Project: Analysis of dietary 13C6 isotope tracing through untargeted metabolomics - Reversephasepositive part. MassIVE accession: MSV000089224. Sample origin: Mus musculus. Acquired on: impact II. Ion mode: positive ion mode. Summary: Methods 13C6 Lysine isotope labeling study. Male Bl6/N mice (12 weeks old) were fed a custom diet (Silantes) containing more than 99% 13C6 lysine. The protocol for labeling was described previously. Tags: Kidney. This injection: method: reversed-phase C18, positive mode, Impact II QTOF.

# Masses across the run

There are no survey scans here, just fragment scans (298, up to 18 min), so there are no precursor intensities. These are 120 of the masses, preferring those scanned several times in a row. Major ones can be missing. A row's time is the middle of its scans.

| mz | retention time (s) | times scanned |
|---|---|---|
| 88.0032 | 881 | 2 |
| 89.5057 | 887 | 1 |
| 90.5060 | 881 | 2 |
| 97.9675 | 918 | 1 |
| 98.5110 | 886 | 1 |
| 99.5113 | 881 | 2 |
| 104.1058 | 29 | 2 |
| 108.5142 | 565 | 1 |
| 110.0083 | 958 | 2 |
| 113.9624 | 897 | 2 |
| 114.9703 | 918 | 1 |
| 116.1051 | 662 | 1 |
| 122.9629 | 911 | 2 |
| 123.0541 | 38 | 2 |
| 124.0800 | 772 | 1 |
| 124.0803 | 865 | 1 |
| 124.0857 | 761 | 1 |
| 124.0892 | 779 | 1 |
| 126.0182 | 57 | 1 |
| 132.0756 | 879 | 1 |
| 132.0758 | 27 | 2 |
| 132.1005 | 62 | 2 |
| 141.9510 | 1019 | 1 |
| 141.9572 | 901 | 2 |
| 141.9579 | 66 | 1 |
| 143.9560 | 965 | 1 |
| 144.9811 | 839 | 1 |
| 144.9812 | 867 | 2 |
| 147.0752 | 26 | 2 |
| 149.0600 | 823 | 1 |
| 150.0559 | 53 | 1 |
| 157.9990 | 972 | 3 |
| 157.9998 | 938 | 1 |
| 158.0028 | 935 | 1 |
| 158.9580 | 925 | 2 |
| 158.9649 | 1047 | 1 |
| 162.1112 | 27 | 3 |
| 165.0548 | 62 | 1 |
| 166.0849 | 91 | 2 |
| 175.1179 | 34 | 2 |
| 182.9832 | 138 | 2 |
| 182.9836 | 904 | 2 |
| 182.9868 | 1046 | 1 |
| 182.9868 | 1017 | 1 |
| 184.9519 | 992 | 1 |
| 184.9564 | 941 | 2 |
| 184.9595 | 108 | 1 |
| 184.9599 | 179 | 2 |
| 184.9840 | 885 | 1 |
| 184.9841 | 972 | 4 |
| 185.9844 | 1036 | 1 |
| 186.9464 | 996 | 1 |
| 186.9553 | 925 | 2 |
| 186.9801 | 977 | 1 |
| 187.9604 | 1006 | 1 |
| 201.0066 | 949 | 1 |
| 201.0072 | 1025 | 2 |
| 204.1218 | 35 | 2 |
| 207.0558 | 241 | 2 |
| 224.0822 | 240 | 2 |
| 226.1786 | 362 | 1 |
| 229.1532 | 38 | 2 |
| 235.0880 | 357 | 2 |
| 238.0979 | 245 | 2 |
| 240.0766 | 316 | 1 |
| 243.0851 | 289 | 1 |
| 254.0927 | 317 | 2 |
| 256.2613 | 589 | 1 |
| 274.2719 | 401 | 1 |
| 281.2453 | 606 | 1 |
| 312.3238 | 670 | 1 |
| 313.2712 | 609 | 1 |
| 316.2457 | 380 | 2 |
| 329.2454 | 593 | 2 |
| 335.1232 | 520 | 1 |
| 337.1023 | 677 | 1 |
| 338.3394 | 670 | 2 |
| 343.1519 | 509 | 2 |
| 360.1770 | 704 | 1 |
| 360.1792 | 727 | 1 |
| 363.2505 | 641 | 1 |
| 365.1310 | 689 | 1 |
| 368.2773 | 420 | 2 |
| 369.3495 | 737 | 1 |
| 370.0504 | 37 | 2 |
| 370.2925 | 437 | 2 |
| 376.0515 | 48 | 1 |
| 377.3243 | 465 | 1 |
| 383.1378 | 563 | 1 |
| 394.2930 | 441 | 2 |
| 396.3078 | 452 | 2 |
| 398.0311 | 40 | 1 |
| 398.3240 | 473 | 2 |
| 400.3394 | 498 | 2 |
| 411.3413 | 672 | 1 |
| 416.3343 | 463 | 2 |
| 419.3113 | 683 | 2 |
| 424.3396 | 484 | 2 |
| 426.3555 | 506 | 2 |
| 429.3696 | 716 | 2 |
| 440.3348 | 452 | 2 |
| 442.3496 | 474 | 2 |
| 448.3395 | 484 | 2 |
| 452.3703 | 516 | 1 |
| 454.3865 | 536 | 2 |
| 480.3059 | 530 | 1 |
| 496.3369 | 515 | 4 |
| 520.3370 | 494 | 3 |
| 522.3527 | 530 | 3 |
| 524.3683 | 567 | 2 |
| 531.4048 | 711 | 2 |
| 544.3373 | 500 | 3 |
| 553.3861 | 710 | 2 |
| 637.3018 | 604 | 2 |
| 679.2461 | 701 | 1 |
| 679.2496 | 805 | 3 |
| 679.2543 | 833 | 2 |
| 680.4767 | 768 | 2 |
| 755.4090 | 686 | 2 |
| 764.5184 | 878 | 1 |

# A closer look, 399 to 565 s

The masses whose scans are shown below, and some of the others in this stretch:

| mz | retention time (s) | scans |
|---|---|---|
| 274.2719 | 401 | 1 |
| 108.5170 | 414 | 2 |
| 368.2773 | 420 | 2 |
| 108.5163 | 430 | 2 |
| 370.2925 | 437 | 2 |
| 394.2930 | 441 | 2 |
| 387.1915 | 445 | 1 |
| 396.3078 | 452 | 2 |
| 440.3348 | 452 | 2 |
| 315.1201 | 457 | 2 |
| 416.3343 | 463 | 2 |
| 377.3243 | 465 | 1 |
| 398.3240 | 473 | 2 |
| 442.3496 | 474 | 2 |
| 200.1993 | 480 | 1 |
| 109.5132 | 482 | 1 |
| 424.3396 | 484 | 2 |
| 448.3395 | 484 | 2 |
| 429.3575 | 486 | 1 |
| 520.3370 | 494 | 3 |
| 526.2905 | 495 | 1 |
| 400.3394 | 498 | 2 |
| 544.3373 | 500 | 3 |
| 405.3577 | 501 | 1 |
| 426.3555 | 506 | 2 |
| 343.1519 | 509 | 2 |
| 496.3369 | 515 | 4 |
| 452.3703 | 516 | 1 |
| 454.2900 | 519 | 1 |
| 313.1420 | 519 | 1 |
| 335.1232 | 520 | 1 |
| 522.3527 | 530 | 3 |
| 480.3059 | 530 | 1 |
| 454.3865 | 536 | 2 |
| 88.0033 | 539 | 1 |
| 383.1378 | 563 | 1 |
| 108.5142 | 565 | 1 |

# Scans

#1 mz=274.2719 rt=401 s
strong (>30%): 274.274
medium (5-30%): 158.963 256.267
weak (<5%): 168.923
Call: Tentative composition C16H36NO2+.

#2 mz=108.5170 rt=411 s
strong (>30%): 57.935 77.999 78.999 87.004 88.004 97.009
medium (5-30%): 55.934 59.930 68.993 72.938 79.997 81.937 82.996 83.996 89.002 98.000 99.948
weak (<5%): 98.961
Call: Reads as inorganic or metal-containing ion. A better scan would help confirm this.

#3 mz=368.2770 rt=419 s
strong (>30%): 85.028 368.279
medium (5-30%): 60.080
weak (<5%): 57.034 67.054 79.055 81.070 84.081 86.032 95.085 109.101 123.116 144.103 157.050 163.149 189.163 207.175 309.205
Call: Fragments are those of a acylcarnitine. Mass fits CAR 14:2, C21H37NO4, as [M+H]+. Double-bond position and branching are not determined.
Peak assignments: 57.034 C3H5O+; 60.080 C3H10N+; 67.054 C5H7+; 79.055 C6H7+; 81.070 C6H9+; 84.081 C5H10N+; 85.028 C4H5O2+; 123.116 C9H15+; 144.103 C7H14NO2+; 163.149 C12H19+; 189.163 C14H21+ (loss of C7H17NO4); 309.205 C18H29O4+ (loss of C3H9N); 368.279 precursor

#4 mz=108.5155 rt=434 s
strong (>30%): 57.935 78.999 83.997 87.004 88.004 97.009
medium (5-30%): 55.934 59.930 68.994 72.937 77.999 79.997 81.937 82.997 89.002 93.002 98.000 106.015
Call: Reads as inorganic or metal-containing ion. A better scan would help confirm this.

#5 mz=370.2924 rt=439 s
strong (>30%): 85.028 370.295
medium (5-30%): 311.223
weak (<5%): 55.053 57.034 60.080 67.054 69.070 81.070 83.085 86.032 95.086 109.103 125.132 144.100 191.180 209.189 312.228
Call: Level 3: CAR 14:1 | C21H39NO4 | [M+H]+. The chain is known only by its carbons and double bonds.
Peak assignments: 60.080 C3H10N+; 85.028 C4H5O2+; 191.180 C14H23+ (loss of C7H17NO4); 209.189 C14H25O+ (loss of C7H15NO3); 370.295 precursor

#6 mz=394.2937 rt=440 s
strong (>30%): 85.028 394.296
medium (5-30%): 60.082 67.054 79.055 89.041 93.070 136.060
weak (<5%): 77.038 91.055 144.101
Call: Ion formula C23H40NO4+; adduct and structure open. Likely class: Fatty Acyls.
Peak assignments: 67.054 C5H7+; 77.038 C6H5+; 79.055 C6H7+; 85.028 C4H5O2+; 91.055 C7H7+; 93.070 C7H9+; 136.060 C4H10NO4+; 144.101 C7H14NO2+; 394.296 precursor

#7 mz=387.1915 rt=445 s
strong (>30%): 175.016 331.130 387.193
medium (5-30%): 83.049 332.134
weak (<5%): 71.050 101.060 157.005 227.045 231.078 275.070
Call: Tentative composition C19H32O6P+.
Peak assignments: 71.050 C4H7O+; 83.049 C5H7O+; 101.060 C5H9O2+; 175.016 C6H8O4P+; 231.078 C10H16O4P+ (loss of C9H16O2); 331.130 C15H24O6P+ (loss of C4H8); 387.193 precursor
Ranked candidates for C19H31O6P [M+H]+: CC(C)(C)c1ccc(OP2(=O)OCC(CO)(CO)CO2)c(C(C)(C)C)c1 (in silico) (18%); something else (82%)

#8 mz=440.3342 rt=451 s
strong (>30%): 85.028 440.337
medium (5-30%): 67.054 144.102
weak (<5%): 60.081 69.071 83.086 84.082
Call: Fragments are those of a acylcarnitine. Mass fits CAR 18:2;O, C25H45NO5, as [M+H]+. Only the carbons, unsaturation and extra oxygens of the chain are known.
Peak assignments: 60.081 C3H10N+; 67.054 C5H7+; 83.086 C6H11+; 85.028 C4H5O2+; 144.102 C7H14NO2+; 440.337 precursor

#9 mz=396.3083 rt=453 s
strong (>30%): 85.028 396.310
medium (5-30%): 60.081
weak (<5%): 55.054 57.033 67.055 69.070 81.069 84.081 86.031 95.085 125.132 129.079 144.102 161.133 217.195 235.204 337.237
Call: CAR 16:2, C23H41NO4, [M+H]+; acylcarnitine by its class-specific fragments. Double-bond position and branching are not determined.
Peak assignments: 55.054 C4H7+; 60.081 C3H10N+; 67.055 C5H7+; 69.070 C5H9+; 81.069 C6H9+; 85.028 C4H5O2+; 95.085 C7H11+; 144.102 C7H14NO2+; 396.310 precursor

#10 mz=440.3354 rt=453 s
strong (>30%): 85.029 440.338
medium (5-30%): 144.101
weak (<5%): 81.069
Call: Probably CAR 18:2;O, C25H45NO5, as [M+H]+.
Peak assignments: 81.069 C6H9+; 85.029 C4H5O2+; 144.101 C7H14NO2+; 440.338 precursor

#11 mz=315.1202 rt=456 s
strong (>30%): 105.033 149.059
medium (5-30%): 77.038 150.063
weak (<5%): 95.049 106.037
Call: [M+H]+ of C18H18O5; probably Diethylene glycol dibenzoate, O=C(OCCOCCOC(=O)c1ccccc1)c1ccccc1 or a near isomer.
Peak assignments: 77.038 C6H5+; 105.033 C7H5O+; 149.059 C9H9O2+ (loss of C9H10O3)
Ranked candidates for C18H18O5 [M+H]+: Diethylene glycol dibenzoate, O=C(OCCOCCOC(=O)c1ccccc1)c1ccccc1 (42%); something else (58%)

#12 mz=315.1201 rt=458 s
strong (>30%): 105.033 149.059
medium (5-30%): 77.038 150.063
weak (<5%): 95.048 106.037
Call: [M+H]+ of C18H18O5; probably Diethylene glycol dibenzoate, O=C(OCCOCCOC(=O)c1ccccc1)c1ccccc1 or a near isomer.
Peak assignments: 77.038 C6H5+; 105.033 C7H5O+; 149.059 C9H9O2+ (loss of C9H10O3)
Ranked candidates for C18H18O5 [M+H]+: Diethylene glycol dibenzoate, O=C(OCCOCCOC(=O)c1ccccc1)c1ccccc1 (42%); something else (58%)

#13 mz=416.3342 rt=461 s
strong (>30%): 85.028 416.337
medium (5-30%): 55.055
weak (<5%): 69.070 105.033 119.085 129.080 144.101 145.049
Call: Fragments are those of a acylcarnitine. Mass fits CAR 16:0;O, C23H45NO5, as [M+H]+.
Peak assignments: 55.055 C4H7+; 69.070 C5H9+; 85.028 C4H5O2+; 105.033 C7H5O+; 119.085 C9H11+; 144.101 C7H14NO2+; 145.049 C6H9O4+; 416.337 precursor

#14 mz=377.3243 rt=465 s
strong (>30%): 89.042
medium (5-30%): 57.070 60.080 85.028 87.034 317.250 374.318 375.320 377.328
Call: Unknown.

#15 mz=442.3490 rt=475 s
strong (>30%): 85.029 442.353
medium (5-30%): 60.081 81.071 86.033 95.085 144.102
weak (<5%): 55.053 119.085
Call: Level 3: CAR 18:1;O | C25H47NO5 | [M+H]+.
Peak assignments: 55.053 C4H7+; 60.081 C3H10N+; 81.071 C6H9+; 85.029 C4H5O2+; 95.085 C7H11+; 119.085 C9H11+; 144.102 C7H14NO2+; 442.353 precursor

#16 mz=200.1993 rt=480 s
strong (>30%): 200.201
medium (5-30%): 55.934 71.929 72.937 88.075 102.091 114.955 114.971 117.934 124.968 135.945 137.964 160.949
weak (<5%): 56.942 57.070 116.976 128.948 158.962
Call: Tentative composition C12H26NO+. This spectrum alone may not be enough to confirm it.

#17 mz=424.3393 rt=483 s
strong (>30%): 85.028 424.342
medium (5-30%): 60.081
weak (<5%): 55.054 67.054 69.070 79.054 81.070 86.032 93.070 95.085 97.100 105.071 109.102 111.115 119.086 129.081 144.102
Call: Ion formula C25H46NO4+; adduct and structure open. Likely class: Fatty Acyls.
Peak assignments: 55.054 C4H7+; 60.081 C3H10N+; 67.054 C5H7+; 69.070 C5H9+; 81.070 C6H9+; 85.028 C4H5O2+; 95.085 C7H11+; 144.102 C7H14NO2+; 424.342 precursor

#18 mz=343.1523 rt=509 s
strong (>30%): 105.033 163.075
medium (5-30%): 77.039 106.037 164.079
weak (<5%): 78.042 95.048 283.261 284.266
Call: [M+H]+ of C20H22O5; probably Di(propylene glycol) dibenzoate, CC(COCC(C)OC(=O)c1ccccc1)OC(=O)c1ccccc1 or a near isomer. Likely class: Benzene and substituted derivatives.
Peak assignments: 77.039 C6H5+; 105.033 C7H5O+; 163.075 C10H11O2+ (loss of C10H12O3)
Ranked candidates for C20H22O5 [M+H]+: Di(propylene glycol) dibenzoate, CC(COCC(C)OC(=O)c1ccccc1)OC(=O)c1ccccc1 (30%); 2-(2-benzoyloxypropoxy)propyl benzoate, CC(COC(=O)c1ccccc1)OCC(C)OC(=O)c1ccccc1 (11%); 3-(3-benzoyloxypropoxy)propyl benzoate, O=C(OCCCOCCCOC(=O)c1ccccc1)c1ccccc1 (10%); 2-(1-benzoyloxypropan-2-yloxy)propyl benzoate, CC(COC(=O)c1ccccc1)OC(C)COC(=O)c1ccccc1 (9%); something else (40%)

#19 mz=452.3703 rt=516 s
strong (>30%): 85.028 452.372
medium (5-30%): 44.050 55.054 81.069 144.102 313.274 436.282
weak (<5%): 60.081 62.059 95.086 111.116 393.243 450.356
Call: Ion formula C27H50NO4+; adduct and structure open. Likely class: Fatty Acyls.
Peak assignments: 44.050 C2H6N+; 55.054 C4H7+; 60.081 C3H10N+; 62.059 C2H8NO+; 81.069 C6H9+; 85.028 C4H5O2+; 95.086 C7H11+; 111.116 C8H15+; 144.102 C7H14NO2+; 313.274 C19H37O3+ (loss of C8H13NO); 452.372 precursor

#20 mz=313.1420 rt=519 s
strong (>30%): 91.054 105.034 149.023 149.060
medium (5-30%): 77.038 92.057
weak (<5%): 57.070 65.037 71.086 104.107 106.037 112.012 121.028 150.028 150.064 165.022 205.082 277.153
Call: [M+H]+ of C19H20O4: Benzyl butyl phthalate, CCCCOC(=O)c1ccccc1C(=O)OCc1ccccc1, or an isomer much like it. Likely class: Benzene and substituted derivatives.
Peak assignments: 77.038 C6H5+; 91.054 C7H7+; 105.034 C7H5O+; 149.023 C8H5O3+ (loss of C11H16O); 149.060 C9H9O2+ (loss of C10H12O2)

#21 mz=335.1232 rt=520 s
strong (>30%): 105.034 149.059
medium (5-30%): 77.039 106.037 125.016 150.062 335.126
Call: Comes out with scan 20, and together they fit one molecule, C19H20O4, as [M+H]+ there and [M+Na]+ here. [M+Na]+ of C19H20O4: Benzyl butyl phthalate, CCCCOC(=O)c1ccccc1C(=O)OCc1ccccc1, or an isomer much like it. Likely class: Benzene and substituted derivatives. This ion alone may not settle the call.
Peak assignments: 77.039 C6H5+; 105.034 C7H5O+; 149.059 C9H9O2+ (loss of C10H11NaO2); 335.126 precursor

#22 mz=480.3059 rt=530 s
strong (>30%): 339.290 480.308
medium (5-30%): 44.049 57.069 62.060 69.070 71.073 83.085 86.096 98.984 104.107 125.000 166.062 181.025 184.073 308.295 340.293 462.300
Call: Ion formula C23H47NO7P+; adduct and structure open. Likely class: Glycerophospholipids.
Peak assignments: 44.049 C2H6N+; 57.069 C4H9+; 62.060 C2H8NO+; 69.070 C5H9+; 83.085 C6H11+; 86.096 C5H12N+; 98.984 H4O4P+; 104.107 C5H14NO+; 125.000 C2H6O4P+; 166.062 C5H13NO3P+; 181.025 C5H10O5P+; 184.073 C5H15NO4P+; 308.295 C20H38NO+ (loss of C3H9O6P); 339.290 C21H39O3+ (loss of C2H8NO4P); 480.308 precursor

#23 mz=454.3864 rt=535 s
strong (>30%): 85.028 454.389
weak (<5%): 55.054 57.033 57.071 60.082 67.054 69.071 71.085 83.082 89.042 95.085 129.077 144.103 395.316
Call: CAR 20:1, C27H51NO4, [M+H]+; acylcarnitine by its class-specific fragments. The chain is known only by its carbons and double bonds.
Peak assignments: 57.033 C3H5O+; 60.082 C3H10N+; 85.028 C4H5O2+; 144.103 C7H14NO2+; 395.316 C24H43O4+ (loss of C3H9N); 454.389 precursor

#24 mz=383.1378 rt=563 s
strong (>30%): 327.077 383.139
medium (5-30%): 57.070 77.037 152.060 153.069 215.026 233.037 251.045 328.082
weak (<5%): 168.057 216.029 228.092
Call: [M+H]+ of C22H23O4P; a weak lead is (2-tert-butylphenyl) diphenyl phosphate, CC(C)(C)c1ccccc1OP(=O)(Oc1ccccc1)Oc1ccccc1 or something close to it.
Peak assignments: 57.070 C4H9+; 77.037 C6H5+; 153.069 C12H9+; 251.045 C12H12O4P+ (loss of C10H12); 327.077 C18H16O4P+ (loss of C4H8); 383.139 precursor
Ranked candidates for C22H23O4P [M+H]+: (2-tert-butylphenyl) diphenyl phosphate, CC(C)(C)c1ccccc1OP(=O)(Oc1ccccc1)Oc1ccccc1 (31%); (4-tert-butylphenyl) diphenyl phosphate, CC(C)(C)c1ccc(OP(=O)(Oc2ccccc2)Oc2ccccc2)cc1 (22%); something else (47%)

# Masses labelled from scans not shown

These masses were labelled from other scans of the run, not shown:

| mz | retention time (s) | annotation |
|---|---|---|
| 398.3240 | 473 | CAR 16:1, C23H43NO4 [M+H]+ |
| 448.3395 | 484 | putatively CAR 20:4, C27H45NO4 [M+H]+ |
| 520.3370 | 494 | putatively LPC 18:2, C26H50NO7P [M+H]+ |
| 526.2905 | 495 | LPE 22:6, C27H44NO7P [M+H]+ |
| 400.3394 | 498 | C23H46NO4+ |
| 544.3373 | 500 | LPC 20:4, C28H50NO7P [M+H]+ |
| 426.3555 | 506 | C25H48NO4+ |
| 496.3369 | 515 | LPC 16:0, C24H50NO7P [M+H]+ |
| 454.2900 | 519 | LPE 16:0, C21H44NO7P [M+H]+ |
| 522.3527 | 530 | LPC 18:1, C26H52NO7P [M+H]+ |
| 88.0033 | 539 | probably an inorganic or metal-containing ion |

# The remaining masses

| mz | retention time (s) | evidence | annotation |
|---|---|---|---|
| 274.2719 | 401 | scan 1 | tentatively C16H36NO2+ |
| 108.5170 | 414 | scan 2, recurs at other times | probably an inorganic or metal-containing ion (perhaps background, or a peak's tail) |
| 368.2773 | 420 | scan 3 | CAR 14:2, C21H37NO4 [M+H]+ |
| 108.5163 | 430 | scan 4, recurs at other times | probably an inorganic or metal-containing ion (perhaps background, or a peak's tail) |
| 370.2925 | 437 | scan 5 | CAR 14:1, C21H39NO4 [M+H]+ |
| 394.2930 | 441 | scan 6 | C23H40NO4+ |
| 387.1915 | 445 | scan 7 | tentatively C19H32O6P+ |
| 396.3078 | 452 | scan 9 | CAR 16:2, C23H41NO4 [M+H]+ |
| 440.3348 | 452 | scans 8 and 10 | CAR 18:2;O, C25H45NO5 [M+H]+ |
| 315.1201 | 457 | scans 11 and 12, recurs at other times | likely Diethylene glycol dibenzoate or an isomer, C18H18O5 [M+H]+, usually a lab contaminant (perhaps background, or a peak's tail) |
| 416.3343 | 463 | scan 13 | CAR 16:0;O, C23H45NO5 [M+H]+ |
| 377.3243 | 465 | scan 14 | no label |
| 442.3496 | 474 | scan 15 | CAR 18:1;O, C25H47NO5 [M+H]+ |
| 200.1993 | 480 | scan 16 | tentatively C12H26NO+ |
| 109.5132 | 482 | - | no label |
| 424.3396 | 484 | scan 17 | C25H46NO4+ |
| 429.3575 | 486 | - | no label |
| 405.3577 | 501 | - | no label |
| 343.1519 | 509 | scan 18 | likely Di(propylene glycol) dibenzoate or an isomer, C20H22O5 [M+H]+, usually a lab contaminant |
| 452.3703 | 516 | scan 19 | C27H50NO4+ |
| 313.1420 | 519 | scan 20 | Benzyl butyl phthalate or an isomer, C19H20O4 [M+H]+, usually a lab contaminant |
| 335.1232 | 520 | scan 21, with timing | probably [M+Na]+ of the molecule that gives 313.1420 (Benzyl butyl phthalate or an isomer), usually a lab contaminant |
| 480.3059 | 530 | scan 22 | C23H47NO7P+ |
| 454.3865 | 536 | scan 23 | CAR 20:1, C27H51NO4 [M+H]+ |
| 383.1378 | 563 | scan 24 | tentatively (2-tert-butylphenyl) diphenyl phosphate or an isomer, C22H23O4P [M+H]+, usually a lab contaminant |
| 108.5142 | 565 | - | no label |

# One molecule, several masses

- At 519 s, 2 masses probably come from one molecule, Benzyl butyl phthalate or an isomer (C19H20O4), usually a lab contaminant: 313.1420 [M+H]+ and 335.1232 [M+Na]+.